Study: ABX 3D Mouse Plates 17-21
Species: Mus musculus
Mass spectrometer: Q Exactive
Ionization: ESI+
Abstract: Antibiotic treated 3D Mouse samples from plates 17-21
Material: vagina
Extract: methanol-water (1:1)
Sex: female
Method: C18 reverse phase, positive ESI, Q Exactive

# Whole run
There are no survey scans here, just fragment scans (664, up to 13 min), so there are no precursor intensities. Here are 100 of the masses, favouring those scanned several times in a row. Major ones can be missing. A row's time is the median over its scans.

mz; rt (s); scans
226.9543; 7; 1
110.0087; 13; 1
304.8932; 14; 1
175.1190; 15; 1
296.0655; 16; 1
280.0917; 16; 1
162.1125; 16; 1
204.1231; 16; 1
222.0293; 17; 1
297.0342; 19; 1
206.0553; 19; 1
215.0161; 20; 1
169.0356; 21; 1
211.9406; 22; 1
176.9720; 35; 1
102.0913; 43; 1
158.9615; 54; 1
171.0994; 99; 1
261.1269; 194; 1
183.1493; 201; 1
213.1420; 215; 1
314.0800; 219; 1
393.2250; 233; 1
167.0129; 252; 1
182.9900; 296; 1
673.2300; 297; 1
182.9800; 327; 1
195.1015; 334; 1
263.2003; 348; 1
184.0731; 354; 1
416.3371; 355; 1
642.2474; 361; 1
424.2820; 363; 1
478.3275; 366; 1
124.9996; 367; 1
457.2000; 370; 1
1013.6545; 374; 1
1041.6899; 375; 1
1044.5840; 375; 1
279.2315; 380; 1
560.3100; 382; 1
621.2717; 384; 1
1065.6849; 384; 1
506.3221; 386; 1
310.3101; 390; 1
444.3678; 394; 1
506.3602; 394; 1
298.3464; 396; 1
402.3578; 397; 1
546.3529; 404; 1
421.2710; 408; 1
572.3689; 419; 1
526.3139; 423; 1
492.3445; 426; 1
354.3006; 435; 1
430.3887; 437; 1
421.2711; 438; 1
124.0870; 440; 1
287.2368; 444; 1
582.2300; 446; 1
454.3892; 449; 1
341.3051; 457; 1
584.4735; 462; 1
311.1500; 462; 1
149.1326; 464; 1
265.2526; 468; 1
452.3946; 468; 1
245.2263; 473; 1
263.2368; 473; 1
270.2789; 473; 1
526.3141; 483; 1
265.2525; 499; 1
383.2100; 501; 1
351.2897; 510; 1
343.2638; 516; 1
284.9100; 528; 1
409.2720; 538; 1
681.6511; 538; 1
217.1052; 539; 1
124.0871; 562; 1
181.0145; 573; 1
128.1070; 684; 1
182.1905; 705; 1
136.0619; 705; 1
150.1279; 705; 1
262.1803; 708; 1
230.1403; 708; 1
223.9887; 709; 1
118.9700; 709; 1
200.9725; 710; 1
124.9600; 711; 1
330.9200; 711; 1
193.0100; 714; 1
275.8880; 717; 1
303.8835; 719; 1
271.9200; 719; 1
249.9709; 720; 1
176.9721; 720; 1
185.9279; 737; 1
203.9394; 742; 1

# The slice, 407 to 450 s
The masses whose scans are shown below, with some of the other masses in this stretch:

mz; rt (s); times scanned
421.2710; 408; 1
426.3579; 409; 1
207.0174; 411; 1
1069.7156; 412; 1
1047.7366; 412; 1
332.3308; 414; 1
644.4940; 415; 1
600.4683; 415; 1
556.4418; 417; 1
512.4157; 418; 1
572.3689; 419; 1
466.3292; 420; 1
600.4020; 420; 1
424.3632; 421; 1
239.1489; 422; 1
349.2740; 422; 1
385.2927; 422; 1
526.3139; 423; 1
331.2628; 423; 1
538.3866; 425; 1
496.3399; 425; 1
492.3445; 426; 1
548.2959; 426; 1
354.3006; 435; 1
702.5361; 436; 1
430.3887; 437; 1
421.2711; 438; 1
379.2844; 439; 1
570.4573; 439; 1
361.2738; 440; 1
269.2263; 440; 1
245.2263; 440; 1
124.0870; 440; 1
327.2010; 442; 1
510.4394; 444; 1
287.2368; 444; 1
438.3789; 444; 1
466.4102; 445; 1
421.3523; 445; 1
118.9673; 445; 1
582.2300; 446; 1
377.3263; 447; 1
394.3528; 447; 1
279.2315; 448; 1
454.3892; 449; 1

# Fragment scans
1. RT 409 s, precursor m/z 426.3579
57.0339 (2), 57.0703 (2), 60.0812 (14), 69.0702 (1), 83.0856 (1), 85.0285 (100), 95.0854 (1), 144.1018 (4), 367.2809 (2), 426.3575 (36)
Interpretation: Ion formula C25H48NO4+; adduct and structure open. Estimated probability 1.00. Likely class: Fatty Acyls.
Fragment ions: 60.0812 C3H10N+; 85.0285 C4H5O2+; 144.1018 C7H14NO2+; 426.3575 C25H48NO4+ precursor

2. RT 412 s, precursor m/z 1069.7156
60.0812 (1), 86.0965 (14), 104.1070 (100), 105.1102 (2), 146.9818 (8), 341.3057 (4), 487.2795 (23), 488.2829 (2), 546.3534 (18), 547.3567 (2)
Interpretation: Ion formula C52H108N2NaO14P2+; adduct and structure open. Estimated probability 0.99. Likely class: Glycerophospholipids.
Fragment ions: 86.0965 C5H12N+; 104.1070 C5H14NO+; 146.9818 C2H5NaO4P+

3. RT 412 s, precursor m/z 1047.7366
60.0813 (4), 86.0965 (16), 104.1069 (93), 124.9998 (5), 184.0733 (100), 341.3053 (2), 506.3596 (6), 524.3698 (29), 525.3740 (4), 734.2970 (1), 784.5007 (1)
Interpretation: Ion formula C52H109N2O14P2+; adduct and structure open. Estimated probability 0.99.
Fragment ions: 86.0965 C5H12N+; 104.1069 C5H14NO+; 124.9998 C2H6O4P+; 184.0733 C5H15NO4P+; 506.3596 C26H53NO6P+

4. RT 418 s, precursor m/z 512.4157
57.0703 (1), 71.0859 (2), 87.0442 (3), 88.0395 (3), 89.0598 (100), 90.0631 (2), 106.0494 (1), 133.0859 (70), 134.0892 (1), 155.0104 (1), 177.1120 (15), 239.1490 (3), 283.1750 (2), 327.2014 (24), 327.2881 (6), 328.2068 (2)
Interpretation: C26H58NO8+; most likely C26H54O8 as [M+NH4]+. No structure assigned. Estimated probability 0.96.
Fragment ions: 89.0598 C4H9O2+; 133.0859 C6H13O3+; 177.1120 C8H17O4+; 327.2014 C14H31O8+

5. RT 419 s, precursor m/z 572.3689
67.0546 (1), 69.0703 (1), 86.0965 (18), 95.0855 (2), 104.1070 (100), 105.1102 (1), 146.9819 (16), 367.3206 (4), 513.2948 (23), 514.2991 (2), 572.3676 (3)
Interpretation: C28H56NNaO7P+; most likely C28H56NO7P as [M+Na]+. No structure assigned. Estimated probability 0.99. Likely class: Glycerophospholipids.
Fragment ions: 86.0965 C5H12N+; 104.1070 C5H14NO+; 146.9819 C2H5NaO4P+; 513.2948 C25H47NaO7P+ loss of C3H9N; 572.3676 C28H56NNaO7P+ precursor

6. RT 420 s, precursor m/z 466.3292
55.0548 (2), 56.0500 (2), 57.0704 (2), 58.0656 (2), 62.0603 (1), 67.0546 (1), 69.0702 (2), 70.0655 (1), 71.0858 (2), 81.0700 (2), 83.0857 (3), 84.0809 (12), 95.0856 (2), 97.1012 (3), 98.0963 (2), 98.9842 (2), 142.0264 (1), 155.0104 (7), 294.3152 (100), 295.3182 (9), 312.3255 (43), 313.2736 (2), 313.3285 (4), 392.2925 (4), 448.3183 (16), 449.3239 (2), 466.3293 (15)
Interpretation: C23H49NO6P+; most likely C23H48NO6P as [M+H]+. No structure assigned. Estimated probability 0.96. Likely class: Glycerophospholipids.
Fragment ions: 84.0809 C5H10N+; 155.0104 C3H8O5P+; 294.3152 C20H40N+; 312.3255 C20H42NO+; 392.2925 C20H43NO4P+ loss of C3H6O2; 448.3183 C23H47NO5P+ loss of H2O; 466.3293 C23H49NO6P+ precursor

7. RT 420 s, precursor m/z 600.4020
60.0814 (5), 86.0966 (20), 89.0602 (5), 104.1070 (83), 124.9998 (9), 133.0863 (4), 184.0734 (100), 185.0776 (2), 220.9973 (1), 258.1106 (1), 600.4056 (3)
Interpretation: Level 3: LPC 24:4 | C32H58NO7P | [M+H]+. Double-bond position and branching are not determined.
Fragment ions: 60.0814 C3H10N+; 86.0966 C5H12N+; 104.1070 C5H14NO+; 124.9998 C2H6O4P+; 184.0734 C5H15NO4P+; 600.4056 C32H59NO7P+ precursor

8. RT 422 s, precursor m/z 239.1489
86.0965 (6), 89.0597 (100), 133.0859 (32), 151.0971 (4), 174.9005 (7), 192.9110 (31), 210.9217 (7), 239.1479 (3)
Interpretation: Ion formula C10H23O6+; adduct and structure open. Possibly formed in the source. Estimated probability 1.00.
Fragment ions: 89.0597 C4H9O2+; 133.0859 C6H13O3+; 239.1479 C10H23O6+ precursor

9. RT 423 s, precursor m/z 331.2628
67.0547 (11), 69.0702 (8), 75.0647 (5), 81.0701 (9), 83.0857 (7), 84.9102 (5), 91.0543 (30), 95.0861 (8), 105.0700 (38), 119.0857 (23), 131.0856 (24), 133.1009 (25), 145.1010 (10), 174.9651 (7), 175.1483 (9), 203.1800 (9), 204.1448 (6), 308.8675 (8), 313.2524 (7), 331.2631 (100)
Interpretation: Ion formula C22H35O2+; adduct and structure open. Estimated probability 1.00.
Fragment ions: 67.0547 C5H7+; 69.0702 C5H9+; 81.0701 C6H9+; 83.0857 C6H11+; 91.0543 C7H7+; 95.0861 C7H11+; 105.0700 C8H9+; 119.0857 C9H11+; 131.0856 C10H11+; 133.1009 C10H13+; 145.1010 C11H13+; 175.1483 C13H19+; 203.1800 C15H23+; 313.2524 C22H33O+ loss of H2O; 331.2631 C22H35O2+ precursor

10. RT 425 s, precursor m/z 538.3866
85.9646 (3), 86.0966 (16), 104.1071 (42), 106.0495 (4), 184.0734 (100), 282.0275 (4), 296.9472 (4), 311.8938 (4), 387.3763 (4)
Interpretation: Fragments are those of a lysophosphatidylcholine. Mass fits LPC 19:0, C27H56NO7P, as [M+H]+.
Fragment ions: 86.0966 C5H12N+; 104.1071 C5H14NO+; 106.0495 C3H8NO3+; 184.0734 C5H15NO4P+

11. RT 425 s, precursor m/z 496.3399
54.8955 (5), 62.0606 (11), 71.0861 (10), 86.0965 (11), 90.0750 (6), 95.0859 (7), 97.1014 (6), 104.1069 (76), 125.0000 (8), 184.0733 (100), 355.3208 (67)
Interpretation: Ion formula C24H51NO7P+; adduct and structure open. Estimated probability 1.00.
Fragment ions: 62.0606 C2H8NO+; 71.0861 C5H11+; 86.0965 C5H12N+; 95.0859 C7H11+; 97.1014 C7H13+; 104.1069 C5H14NO+; 125.0000 C2H6O4P+; 184.0733 C5H15NO4P+; 355.3208 C22H43O3+

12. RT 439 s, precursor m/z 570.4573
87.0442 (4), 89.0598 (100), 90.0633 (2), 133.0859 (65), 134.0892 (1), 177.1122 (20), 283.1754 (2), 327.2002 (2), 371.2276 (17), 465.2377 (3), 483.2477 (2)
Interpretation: C29H64NO9+; most likely C29H60O9 as [M+NH4]+. No structure assigned. Estimated probability 0.96.
Fragment ions: 87.0442 C4H7O2+; 89.0598 C4H9O2+; 133.0859 C6H13O3+; 177.1122 C8H17O4+; 371.2276 C16H35O9+
Possible structures for C29H60O9 [M+NH4]+ (probability): CCCCCCCCCCCC(C)OCCOCCOCCOCCOCCOCCOCCOCCO 26%; CCCCCCCCCCCCCOCCOCCOCCOCCOCCOCCOCCOCCO 14%; CCCCCCCCCCC(CC)OCCOCCOCCOCCOCCOCCOCCOCCO (in silico) 4%; CCCCCCC(CCCCCC)OCCOCCOCCOCCOCCOCCOCCOCCO (in silico) 3%; other 53%

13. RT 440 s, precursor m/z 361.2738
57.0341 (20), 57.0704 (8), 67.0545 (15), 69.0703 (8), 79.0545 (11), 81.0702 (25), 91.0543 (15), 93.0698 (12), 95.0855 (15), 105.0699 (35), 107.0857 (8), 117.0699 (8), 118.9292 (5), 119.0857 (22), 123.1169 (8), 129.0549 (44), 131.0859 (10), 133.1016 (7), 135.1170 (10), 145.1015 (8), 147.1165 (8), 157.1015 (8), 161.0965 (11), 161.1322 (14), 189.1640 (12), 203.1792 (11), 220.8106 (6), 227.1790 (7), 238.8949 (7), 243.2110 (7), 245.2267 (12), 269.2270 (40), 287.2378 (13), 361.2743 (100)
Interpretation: Ion formula C23H37O3+; adduct and structure open. Estimated probability 1.00.
Fragment ions: 57.0341 C3H5O+; 57.0704 C4H9+; 67.0545 C5H7+; 69.0703 C5H9+; 79.0545 C6H7+; 81.0702 C6H9+; 91.0543 C7H7+; 93.0698 C7H9+; 95.0855 C7H11+; 105.0699 C8H9+; 107.0857 C8H11+; 117.0699 C9H9+; 119.0857 C9H11+; 123.1169 C9H15+; 129.0549 C6H9O3+; 131.0859 C10H11+; 133.1016 C10H13+; 135.1170 C10H15+; 145.1015 C11H13+; 147.1165 C11H15+; 157.1015 C12H13+; 161.0965 C11H13O+; 161.1322 C12H17+; 189.1640 C14H21+; 203.1792 C15H23+; 227.1790 C17H23+; 243.2110 C18H27+; 245.2267 C18H29+; 269.2270 C20H29+ loss of C3H8O3; 287.2378 C20H31O+ loss of C3H6O2; 361.2743 C23H37O3+ precursor

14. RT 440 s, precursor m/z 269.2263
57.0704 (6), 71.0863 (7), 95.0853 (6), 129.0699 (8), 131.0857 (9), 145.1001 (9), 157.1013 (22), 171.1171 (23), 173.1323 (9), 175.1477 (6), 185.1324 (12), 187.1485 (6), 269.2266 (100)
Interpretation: Ion formula C20H29+; adduct and structure open. Estimated probability 1.00.
Fragment ions: 57.0704 C4H9+; 71.0863 C5H11+; 95.0853 C7H11+; 129.0699 C10H9+; 131.0857 C10H11+; 157.1013 C12H13+; 171.1171 C13H15+ loss of C7H14; 173.1323 C13H17+ loss of C7H12; 175.1477 C13H19+ loss of C7H10; 185.1324 C14H17+ loss of C6H12; 187.1485 C14H19+ loss of C6H10; 269.2266 C20H29+ precursor

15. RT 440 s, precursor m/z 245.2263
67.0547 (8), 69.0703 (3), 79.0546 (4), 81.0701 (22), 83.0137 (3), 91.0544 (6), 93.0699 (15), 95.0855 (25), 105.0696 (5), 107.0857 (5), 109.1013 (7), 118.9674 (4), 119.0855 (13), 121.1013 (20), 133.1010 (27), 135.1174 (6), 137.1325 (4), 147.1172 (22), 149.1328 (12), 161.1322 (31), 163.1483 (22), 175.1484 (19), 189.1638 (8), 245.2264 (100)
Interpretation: Ion formula C18H29+; adduct and structure open. Estimated probability 1.00.
Fragment ions: 67.0547 C5H7+; 69.0703 C5H9+; 79.0546 C6H7+; 81.0701 C6H9+; 91.0544 C7H7+; 93.0699 C7H9+; 95.0855 C7H11+; 105.0696 C8H9+; 107.0857 C8H11+; 109.1013 C8H13+; 119.0855 C9H11+; 121.1013 C9H13+; 133.1010 C10H13+; 135.1174 C10H15+; 137.1325 C10H17+; 147.1172 C11H15+ loss of C7H14; 149.1328 C11H17+ loss of C7H12; 161.1322 C12H17+ loss of C6H12; 163.1483 C12H19+ loss of C6H10; 175.1484 C13H19+ loss of C5H10; 189.1638 C14H21+ loss of C4H8; 245.2264 C18H29+ precursor

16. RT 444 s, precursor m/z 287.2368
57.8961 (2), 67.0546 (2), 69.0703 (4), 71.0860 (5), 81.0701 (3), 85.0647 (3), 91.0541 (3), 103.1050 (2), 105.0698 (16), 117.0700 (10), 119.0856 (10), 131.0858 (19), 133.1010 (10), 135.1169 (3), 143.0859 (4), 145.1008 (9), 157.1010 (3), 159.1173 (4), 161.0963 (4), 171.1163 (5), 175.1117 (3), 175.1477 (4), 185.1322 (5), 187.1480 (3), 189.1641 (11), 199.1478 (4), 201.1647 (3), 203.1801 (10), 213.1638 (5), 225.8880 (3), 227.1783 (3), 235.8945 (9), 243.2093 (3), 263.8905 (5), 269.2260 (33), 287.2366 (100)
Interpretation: Ion formula C20H31O+; adduct and structure open. Estimated probability 1.00.
Fragment ions: 67.0546 C5H7+; 69.0703 C5H9+; 71.0860 C5H11+; 81.0701 C6H9+; 85.0647 C5H9O+; 91.0541 C7H7+; 105.0698 C8H9+; 117.0700 C9H9+; 119.0856 C9H11+; 131.0858 C10H11+; 133.1010 C10H13+; 135.1169 C10H15+; 143.0859 C11H11+; 145.1008 C11H13+; 157.1010 C12H13+; 159.1173 C12H15+; 161.0963 C11H13O+; 171.1163 C13H15+; 175.1117 C12H15O+; 175.1477 C13H19+; 185.1322 C14H17+; 187.1480 C14H19+; 189.1641 C14H21+ loss of C6H10O; 199.1478 C15H19+ loss of C5H12O; 201.1647 C15H21+ loss of C5H10O; 203.1801 C15H23+ loss of C5H8O; 213.1638 C16H21+ loss of C4H10O; 269.2260 C20H29+ loss of H2O; 287.2366 C20H31O+ precursor

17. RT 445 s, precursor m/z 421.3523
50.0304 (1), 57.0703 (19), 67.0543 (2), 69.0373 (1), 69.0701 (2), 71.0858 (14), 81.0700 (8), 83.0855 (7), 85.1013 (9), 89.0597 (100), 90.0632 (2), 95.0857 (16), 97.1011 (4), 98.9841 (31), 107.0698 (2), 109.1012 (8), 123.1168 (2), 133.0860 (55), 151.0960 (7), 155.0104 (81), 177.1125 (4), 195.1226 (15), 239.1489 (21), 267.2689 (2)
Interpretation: C23H49O6+; most likely C23H48O6 as [M+H]+. No structure assigned. Estimated probability 0.91. Likely class: Organooxygen compounds.
Fragment ions: 57.0703 C4H9+; 71.0858 C5H11+; 81.0700 C6H9+; 83.0855 C6H11+; 85.1013 C6H13+; 95.0857 C7H11+; 109.1012 C8H13+; 151.0960 C6H15O4+; 195.1226 C8H19O5+; 239.1489 C10H23O6+
Possible structures for C23H48O6 [M+H]+ (probability): 2-[2-[2-[2-(2-tridecoxyethoxy)ethoxy]ethoxy]ethoxy]ethanol, CCCCCCCCCCCCCOCCOCCOCCOCCOCCO 12%; CCCCCCCCCCCC(C)OCCOCCOCCOCCOCCO (in silico) 3%; other 85%

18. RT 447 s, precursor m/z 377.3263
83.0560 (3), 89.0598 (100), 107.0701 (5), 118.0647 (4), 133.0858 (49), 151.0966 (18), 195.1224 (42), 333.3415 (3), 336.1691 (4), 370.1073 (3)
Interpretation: C21H45O5+; most likely C21H44O5 as [M+H]+. No structure assigned. Estimated probability 0.97.
Fragment ions: 107.0701 C4H11O3+; 151.0966 C6H15O4+; 195.1224 C8H19O5+
Possible structures for C21H44O5 [M+H]+ (probability): 2-[2-[2-(2-tridecoxyethoxy)ethoxy]ethoxy]ethanol, CCCCCCCCCCCCCOCCOCCOCCOCCO 46%; 2-[2-[2-[2-(11-methyldodecoxy)ethoxy]ethoxy]ethoxy]ethanol, CC(C)CCCCCCCCCCOCCOCCOCCOCCO 3%; other 51%

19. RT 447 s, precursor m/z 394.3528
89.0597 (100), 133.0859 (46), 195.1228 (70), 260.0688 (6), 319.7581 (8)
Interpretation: Elutes with scan 18, and together they fit one molecule, C21H44O5, as [M+H]+ there and [M+NH4]+ here. That would make the ion C21H48NO5+.
Fragment ions: 195.1228 C8H19O5+
Possible structures for C21H44O5 [M+NH4]+ (probability): 2-[2-[2-(2-tridecoxyethoxy)ethoxy]ethoxy]ethanol, CCCCCCCCCCCCCOCCOCCOCCOCCO 13%; 2-[2-[2-(2-tridecan-7-yloxyethoxy)ethoxy]ethoxy]ethanol, CCCCCCC(CCCCCC)OCCOCCOCCOCCO 6%; CCCCCCCCCCCC(C)OCCOCCOCCOCCO (in silico) 4%; other 77%

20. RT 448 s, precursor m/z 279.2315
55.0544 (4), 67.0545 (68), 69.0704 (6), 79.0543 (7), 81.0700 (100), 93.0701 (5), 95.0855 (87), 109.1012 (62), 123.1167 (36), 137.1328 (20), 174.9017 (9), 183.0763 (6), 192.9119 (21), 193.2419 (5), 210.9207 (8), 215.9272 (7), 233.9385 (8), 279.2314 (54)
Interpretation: Ion formula C18H31O2+; adduct and structure open. Estimated probability 1.00.
Fragment ions: 55.0544 C4H7+; 67.0545 C5H7+; 69.0704 C5H9+; 79.0543 C6H7+; 81.0700 C6H9+; 93.0701 C7H9+; 95.0855 C7H11+; 109.1012 C8H13+; 123.1167 C9H15+; 137.1328 C10H17+; 279.2314 C18H31O2+ precursor

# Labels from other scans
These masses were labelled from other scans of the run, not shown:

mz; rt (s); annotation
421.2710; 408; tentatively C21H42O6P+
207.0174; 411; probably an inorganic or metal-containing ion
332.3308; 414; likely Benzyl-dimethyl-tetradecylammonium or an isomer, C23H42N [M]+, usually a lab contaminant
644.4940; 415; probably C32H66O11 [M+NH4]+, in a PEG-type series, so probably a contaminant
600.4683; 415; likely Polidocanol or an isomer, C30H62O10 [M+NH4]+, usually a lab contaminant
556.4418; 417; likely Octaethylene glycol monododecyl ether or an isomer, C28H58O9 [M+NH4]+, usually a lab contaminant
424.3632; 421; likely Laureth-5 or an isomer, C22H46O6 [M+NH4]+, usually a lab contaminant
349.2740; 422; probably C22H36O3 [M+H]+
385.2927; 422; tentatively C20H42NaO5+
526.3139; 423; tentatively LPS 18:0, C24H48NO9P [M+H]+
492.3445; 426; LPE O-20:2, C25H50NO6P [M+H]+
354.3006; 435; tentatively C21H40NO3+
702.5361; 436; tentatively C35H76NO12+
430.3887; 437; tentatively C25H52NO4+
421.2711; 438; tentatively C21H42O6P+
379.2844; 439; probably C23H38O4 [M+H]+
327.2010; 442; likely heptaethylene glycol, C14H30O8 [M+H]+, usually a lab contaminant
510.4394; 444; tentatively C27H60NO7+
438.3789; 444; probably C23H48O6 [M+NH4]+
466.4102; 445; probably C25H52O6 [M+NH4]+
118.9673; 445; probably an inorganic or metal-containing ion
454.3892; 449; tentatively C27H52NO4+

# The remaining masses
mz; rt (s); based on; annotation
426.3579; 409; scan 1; C25H48NO4+
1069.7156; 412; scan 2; C52H108N2NaO14P2+
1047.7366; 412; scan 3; C52H109N2O14P2+
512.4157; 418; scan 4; probably C26H54O8 [M+NH4]+, in a PEG-type series, so probably a contaminant
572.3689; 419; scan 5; probably C28H56NO7P [M+Na]+
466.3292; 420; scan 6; probably C23H48NO6P [M+H]+
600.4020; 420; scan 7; LPC 24:4, C32H58NO7P [M+H]+
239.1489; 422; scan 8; C10H23O6+
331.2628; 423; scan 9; C22H35O2+
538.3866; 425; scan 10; LPC 19:0, C27H56NO7P [M+H]+
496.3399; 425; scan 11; C24H51NO7P+
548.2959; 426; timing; probably [M+Na]+ of the molecule that gives 526.3139 (tentatively LPS 18:0)
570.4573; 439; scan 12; probably C29H60O9 [M+NH4]+
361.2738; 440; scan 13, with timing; probably [M+H-H2O]+ of the molecule that gives 379.2844 (C23H38O4)
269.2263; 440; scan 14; C20H29+
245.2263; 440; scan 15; C18H29+
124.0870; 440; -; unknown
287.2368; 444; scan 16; C20H31O+
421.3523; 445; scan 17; probably C23H48O6 [M+H]+
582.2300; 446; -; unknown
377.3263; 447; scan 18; probably C21H44O5 [M+H]+
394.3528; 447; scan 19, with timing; probably [M+NH4]+ of the molecule that gives 377.3263 (C21H44O5)
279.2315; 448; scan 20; C18H31O2+

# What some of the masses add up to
- At 423 s, 2 masses probably come from one molecule, tentatively LPS 18:0 (C24H48NO9P): 526.3139 [M+H]+ and 548.2959 [M+Na]+.
- At 439 s, 2 masses probably come from one molecule, C23H38O4: 379.2844 [M+H]+ and 361.2738 [M+H-H2O]+.
- At 447 s, 2 masses probably come from one molecule, C21H44O5: 377.3263 [M+H]+ and 394.3528 [M+NH4]+.